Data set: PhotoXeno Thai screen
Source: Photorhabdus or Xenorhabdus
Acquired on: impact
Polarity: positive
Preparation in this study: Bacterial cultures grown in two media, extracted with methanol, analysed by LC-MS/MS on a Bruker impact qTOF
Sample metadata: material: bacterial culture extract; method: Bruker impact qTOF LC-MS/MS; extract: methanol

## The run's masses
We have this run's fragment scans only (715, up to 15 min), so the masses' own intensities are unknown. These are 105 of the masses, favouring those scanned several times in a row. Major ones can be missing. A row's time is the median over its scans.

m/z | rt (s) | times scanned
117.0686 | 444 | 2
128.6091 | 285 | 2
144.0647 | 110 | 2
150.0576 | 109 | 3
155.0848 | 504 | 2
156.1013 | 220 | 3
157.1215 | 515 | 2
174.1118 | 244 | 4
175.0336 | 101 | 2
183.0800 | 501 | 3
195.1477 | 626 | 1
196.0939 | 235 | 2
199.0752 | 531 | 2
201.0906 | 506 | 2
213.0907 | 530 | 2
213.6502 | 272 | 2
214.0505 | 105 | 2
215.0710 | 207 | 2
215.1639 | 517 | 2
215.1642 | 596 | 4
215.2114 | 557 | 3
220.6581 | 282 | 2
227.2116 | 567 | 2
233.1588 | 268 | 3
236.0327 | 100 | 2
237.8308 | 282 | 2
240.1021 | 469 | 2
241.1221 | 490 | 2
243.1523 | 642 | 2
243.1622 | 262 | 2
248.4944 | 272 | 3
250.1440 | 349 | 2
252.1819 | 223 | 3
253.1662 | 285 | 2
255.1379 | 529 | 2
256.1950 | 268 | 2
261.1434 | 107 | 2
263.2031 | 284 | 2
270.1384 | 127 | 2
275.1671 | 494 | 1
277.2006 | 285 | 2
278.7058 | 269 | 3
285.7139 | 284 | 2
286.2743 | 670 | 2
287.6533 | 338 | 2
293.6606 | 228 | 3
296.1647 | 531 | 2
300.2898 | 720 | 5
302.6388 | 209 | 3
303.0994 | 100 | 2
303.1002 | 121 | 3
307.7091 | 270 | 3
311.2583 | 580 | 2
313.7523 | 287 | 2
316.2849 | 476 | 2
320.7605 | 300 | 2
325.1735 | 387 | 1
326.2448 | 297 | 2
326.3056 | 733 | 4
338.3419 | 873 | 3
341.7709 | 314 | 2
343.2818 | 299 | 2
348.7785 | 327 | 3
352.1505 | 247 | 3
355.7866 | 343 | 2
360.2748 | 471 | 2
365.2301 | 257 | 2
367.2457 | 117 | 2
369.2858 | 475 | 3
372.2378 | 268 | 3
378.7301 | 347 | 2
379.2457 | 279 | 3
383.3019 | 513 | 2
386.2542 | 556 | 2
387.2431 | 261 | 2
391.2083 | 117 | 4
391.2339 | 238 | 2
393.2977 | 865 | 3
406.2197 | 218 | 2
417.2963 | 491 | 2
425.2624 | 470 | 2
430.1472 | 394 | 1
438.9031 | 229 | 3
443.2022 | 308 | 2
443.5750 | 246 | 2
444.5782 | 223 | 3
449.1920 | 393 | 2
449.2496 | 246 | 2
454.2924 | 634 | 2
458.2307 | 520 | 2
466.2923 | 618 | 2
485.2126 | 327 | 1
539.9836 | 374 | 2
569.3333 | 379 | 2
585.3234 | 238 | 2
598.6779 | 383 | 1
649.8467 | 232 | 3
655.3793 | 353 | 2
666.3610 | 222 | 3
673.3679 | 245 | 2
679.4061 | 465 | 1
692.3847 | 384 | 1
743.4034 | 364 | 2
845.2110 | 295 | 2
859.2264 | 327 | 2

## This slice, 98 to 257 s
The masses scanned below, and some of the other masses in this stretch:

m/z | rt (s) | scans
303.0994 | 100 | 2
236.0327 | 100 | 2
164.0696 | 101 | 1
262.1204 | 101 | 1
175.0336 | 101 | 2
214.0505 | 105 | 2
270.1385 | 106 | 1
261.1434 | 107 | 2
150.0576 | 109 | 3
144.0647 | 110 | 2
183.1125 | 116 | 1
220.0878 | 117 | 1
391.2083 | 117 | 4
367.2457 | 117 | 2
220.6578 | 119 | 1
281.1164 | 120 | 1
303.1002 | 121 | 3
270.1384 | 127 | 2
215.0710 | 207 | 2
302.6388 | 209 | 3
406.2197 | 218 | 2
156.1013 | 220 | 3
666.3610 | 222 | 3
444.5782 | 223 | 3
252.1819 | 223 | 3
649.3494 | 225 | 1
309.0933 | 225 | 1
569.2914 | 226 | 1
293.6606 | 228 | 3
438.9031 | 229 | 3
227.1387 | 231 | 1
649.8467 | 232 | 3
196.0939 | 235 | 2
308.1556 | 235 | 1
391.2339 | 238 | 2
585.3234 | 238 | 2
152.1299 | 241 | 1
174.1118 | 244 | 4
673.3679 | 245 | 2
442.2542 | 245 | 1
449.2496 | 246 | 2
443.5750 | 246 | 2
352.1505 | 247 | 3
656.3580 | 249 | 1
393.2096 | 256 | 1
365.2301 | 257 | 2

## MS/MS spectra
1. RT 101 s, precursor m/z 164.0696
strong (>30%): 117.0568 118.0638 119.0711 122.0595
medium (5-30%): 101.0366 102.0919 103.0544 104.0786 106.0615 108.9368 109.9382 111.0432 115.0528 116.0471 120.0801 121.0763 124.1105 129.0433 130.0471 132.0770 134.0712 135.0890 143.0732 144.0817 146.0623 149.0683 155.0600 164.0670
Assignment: Neutral losses: C2H2O to 122.0595, CO2 to 120.0801, CH2O2 to 118.0638. Fragment formulas: 122.0595 C7H8NO+, 120.0801 C8H10N+, 118.0638 C8H8N+, 116.0471 C8H6N+, 111.0432 C6H7O2+, 103.0544 C8H7+. Ion C9H10NO2+, likely [M+H]+ of C9H9NO2; structure open. Estimated probability 0.87.

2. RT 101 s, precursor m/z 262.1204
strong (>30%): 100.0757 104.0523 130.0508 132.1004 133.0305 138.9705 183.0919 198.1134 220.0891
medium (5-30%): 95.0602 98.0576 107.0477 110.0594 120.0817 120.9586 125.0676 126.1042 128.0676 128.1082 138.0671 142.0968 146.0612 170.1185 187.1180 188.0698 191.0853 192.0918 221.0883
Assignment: Small ions: 170.1185 C9H16NO2+. Ranked ion formulas (unconfirmed): C10H20N3O3S+ 0.22. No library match.

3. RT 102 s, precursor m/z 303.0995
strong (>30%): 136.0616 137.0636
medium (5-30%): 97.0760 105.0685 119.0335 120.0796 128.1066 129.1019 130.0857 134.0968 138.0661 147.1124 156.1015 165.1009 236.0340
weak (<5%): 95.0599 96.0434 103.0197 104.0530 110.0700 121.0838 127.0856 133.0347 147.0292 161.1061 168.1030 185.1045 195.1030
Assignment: Small ions: 97.0760 C5H9N2+. Ranked ion formulas (unconfirmed): C12H19N2O5S+ 0.14. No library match.

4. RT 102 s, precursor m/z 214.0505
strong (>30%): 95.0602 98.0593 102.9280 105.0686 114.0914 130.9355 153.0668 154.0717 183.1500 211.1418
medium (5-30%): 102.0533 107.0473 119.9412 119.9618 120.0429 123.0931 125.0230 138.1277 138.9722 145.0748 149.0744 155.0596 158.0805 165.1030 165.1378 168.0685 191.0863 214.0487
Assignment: Small ions: 102.0533 C4H8NO2+. No formula scored well. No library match.

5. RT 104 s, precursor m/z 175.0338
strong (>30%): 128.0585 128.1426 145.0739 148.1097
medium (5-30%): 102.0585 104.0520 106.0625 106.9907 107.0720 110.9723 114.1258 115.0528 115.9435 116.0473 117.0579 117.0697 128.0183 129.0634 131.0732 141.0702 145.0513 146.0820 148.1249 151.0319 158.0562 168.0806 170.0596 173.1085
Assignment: No formula scored well. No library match.

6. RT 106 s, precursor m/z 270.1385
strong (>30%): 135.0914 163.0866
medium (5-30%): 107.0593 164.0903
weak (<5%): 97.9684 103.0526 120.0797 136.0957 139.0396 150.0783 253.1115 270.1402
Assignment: No formula scored well. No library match.

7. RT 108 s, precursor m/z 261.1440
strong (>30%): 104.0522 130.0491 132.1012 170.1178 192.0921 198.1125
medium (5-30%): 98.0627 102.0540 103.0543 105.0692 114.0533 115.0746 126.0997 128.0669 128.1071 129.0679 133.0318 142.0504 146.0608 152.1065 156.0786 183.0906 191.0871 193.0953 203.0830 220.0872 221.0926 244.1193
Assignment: Neutral losses: NH3 to 244.1193, C5H7NO3 to 132.1012. Fragments: 198.1125 C10H16NO3+, 130.0491 C5H8NO3+. [M+H]+ of C11H20N2O5; a weak lead is gamma-Glutamylleucine, CC(C)CC(NC(=O)CCC(N)C(=O)O)C(=O)O or something close to it. Estimated probability 0.56. Likely class: Carboxylic acids and derivatives.

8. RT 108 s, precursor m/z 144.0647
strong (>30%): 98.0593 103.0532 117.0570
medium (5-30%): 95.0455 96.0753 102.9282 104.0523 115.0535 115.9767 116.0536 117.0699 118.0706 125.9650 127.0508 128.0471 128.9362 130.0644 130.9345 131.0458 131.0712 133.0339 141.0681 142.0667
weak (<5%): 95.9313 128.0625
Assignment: Neutral losses: CH2O2 to 98.0593. Ion formula probably C6H10NO3+. Much of the strong signal is not assigned to this ion.

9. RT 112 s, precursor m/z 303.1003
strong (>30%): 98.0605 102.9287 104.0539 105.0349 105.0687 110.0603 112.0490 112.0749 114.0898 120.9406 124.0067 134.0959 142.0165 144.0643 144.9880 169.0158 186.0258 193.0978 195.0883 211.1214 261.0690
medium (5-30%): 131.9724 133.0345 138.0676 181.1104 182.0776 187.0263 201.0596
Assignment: No formula scored well. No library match.

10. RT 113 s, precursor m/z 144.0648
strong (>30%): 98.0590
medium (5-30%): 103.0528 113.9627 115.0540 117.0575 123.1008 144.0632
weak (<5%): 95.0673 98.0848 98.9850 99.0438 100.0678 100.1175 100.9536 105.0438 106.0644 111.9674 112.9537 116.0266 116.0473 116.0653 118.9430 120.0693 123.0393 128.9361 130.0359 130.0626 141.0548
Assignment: The ion is C6H10NO3+. May be an in-source fragment. Estimated probability 0.97.

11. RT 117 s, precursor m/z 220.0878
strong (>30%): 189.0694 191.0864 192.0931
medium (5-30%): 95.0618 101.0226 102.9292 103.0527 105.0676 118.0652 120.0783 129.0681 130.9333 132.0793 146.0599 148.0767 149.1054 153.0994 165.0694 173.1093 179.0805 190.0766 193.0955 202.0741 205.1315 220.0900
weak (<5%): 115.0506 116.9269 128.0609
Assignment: Neutral losses: CO to 192.0931, CH2O to 190.0766. No formula scored well. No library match.

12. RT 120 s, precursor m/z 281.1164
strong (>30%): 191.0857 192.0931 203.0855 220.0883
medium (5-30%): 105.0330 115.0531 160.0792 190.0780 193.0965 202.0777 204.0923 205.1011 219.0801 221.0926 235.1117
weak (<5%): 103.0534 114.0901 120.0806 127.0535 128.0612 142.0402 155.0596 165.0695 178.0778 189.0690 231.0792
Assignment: Assigned ions: 219.0801 C16H11O+, 205.1011 C16H13+, 203.0855 C16H11+, 191.0857 C15H11+. [M+H]+ of xenofuranone (C18H16O3); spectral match. COC1=C(c2ccccc2)C(Cc2ccccc2)OC1=O. Class: Organoheterocyclic compounds > Dihydrofurans.

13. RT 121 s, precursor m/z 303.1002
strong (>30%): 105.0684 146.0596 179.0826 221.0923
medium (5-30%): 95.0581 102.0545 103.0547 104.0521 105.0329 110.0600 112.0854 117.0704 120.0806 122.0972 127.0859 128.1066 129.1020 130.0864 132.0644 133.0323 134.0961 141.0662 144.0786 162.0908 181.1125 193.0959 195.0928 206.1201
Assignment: Appears at about the same time as scan 12, and together they fit one molecule, C18H16O3, as [M+H]+ there and [M+Na]+ here. From this scan alone: Small ions: 132.0644 C5H10NO3+, 122.0972 C8H12N+, 102.0545 C4H8NO2+. No formula scored well. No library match.

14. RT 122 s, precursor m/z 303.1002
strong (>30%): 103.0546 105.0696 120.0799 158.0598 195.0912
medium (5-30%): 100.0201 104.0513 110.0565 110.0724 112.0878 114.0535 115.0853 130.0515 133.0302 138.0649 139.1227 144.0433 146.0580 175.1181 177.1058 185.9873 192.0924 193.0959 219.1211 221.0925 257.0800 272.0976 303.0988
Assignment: Elutes with scan 12, and the two masses fit one molecule, C18H16O3, as [M+H]+ there and [M+Na]+ here. Going by this scan only: Neutral losses: C8H13NO5 to 100.0201. Small ions: 139.1227 C8H15N2+, 115.0853 C5H11N2O+. No formula scored well. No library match.

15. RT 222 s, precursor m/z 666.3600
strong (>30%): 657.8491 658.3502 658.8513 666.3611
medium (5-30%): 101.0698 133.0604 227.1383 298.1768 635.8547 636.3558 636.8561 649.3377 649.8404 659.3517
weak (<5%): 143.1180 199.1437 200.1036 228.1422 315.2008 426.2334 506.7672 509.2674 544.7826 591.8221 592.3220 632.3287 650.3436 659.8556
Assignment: Neutral losses: NH3 to 649.3377. Small ions: 101.0698 C4H9N2O+. No formula scored well. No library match.

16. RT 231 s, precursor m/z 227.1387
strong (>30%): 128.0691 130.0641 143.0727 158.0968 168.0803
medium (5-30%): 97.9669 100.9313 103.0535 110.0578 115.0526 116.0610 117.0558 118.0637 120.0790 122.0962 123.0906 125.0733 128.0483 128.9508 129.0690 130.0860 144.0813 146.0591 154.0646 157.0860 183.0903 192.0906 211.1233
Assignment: Small ions: 122.0962 C8H12N+. No formula scored well. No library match.

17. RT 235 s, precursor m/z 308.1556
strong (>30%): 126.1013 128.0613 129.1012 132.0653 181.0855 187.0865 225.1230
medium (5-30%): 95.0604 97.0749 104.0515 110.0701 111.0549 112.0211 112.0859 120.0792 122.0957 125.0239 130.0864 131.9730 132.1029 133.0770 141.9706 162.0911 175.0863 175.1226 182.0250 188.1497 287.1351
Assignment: Small ions: 132.1029 C6H14NO2+, 95.0604 C5H7N2+. No formula scored well. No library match.

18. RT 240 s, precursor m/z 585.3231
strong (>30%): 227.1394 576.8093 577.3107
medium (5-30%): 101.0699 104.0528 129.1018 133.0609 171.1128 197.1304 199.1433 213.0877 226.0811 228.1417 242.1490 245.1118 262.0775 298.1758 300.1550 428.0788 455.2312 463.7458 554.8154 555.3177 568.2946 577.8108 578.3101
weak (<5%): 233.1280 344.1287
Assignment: The ion is C26H45N6O9+. A better scan would help confirm this. Much of the strong signal is not assigned to this ion.

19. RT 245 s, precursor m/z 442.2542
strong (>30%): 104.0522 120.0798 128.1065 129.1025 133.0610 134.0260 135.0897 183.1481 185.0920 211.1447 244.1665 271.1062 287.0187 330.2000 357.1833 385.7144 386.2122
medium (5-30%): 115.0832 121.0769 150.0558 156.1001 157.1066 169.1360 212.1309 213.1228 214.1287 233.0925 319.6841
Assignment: No formula scored well. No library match.

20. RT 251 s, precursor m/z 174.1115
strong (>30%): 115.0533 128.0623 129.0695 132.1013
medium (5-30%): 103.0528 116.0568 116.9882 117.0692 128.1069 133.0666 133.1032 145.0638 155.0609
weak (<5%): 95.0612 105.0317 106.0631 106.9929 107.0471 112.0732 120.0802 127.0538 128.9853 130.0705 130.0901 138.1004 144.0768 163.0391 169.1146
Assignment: Neutral losses: C2H2O to 132.1013, CH2O2 to 128.1069. Assigned ions: 132.1013 C6H14NO2+, 128.1069 C7H14NO+. Ion C8H16NO3+, likely [M+H]+ of C8H15NO3; structure open. Much of the strong signal is not assigned to this ion.

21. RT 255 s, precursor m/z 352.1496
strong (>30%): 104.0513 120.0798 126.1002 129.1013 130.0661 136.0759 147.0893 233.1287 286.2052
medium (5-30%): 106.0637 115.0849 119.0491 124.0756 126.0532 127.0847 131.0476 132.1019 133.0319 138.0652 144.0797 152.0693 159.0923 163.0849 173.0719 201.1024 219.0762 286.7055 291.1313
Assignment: Ion C16H22N3O6+, likely [M+H]+ of C16H21N3O6; structure open. A better scan would help confirm this. Estimated probability 0.74.
Candidates for C16H21N3O6 [M+H]+, with the chance of each: 0.42 Cc1cc2nc(C(N)=O)c(=O)n(CC(O)C(O)C(O)CO)c2cc1C; 0.06 Cc1ccc2nc(C(N)=O)c(=O)n(CC(O)C(O)C(O)CO)c2c1C; 0.52 not listed

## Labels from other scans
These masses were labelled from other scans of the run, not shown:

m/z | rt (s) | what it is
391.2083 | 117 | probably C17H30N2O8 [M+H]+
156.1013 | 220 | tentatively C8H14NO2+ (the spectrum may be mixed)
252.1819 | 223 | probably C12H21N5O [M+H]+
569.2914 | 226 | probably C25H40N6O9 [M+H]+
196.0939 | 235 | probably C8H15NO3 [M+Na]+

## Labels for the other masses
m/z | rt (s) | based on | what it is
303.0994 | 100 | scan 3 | unassigned
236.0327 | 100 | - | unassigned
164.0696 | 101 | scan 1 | probably C9H9NO2 [M+H]+
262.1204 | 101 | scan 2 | unassigned
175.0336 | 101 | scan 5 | unassigned
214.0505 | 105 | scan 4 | unassigned
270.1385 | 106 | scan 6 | unassigned
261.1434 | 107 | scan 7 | tentatively gamma-Glutamylleucine or an isomer, C11H20N2O5 [M+H]+
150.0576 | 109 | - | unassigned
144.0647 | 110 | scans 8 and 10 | tentatively C6H10NO3+ (the spectrum may be mixed)
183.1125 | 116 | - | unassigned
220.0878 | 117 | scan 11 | unassigned
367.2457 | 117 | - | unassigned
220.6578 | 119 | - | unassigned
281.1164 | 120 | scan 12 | putatively xenofuranone, C18H16O3 [M+H]+
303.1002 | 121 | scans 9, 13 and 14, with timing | probably [M+Na]+ of the molecule that gives 281.1164 (putatively xenofuranone)
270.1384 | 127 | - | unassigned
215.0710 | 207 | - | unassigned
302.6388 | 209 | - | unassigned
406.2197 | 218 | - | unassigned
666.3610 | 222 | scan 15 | unassigned
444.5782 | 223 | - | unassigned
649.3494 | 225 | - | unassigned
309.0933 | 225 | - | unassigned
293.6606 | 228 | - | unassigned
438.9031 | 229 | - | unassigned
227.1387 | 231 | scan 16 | unassigned
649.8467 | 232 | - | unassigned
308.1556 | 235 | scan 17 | unassigned
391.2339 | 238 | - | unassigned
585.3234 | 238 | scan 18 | probably C26H45N6O9+ (the spectrum may be mixed)
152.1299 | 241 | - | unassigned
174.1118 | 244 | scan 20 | probably C8H15NO3 [M+H]+ (the spectrum may be mixed)
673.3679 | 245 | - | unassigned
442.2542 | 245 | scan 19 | unassigned
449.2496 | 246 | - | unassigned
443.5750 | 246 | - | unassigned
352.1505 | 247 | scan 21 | probably C16H21N3O6 [M+H]+
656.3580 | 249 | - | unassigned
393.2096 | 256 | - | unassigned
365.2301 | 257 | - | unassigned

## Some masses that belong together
- At 120 s, 2 masses probably come from one molecule, putatively xenofuranone (C18H16O3): 281.1164 [M+H]+ and 303.1002 [M+Na]+.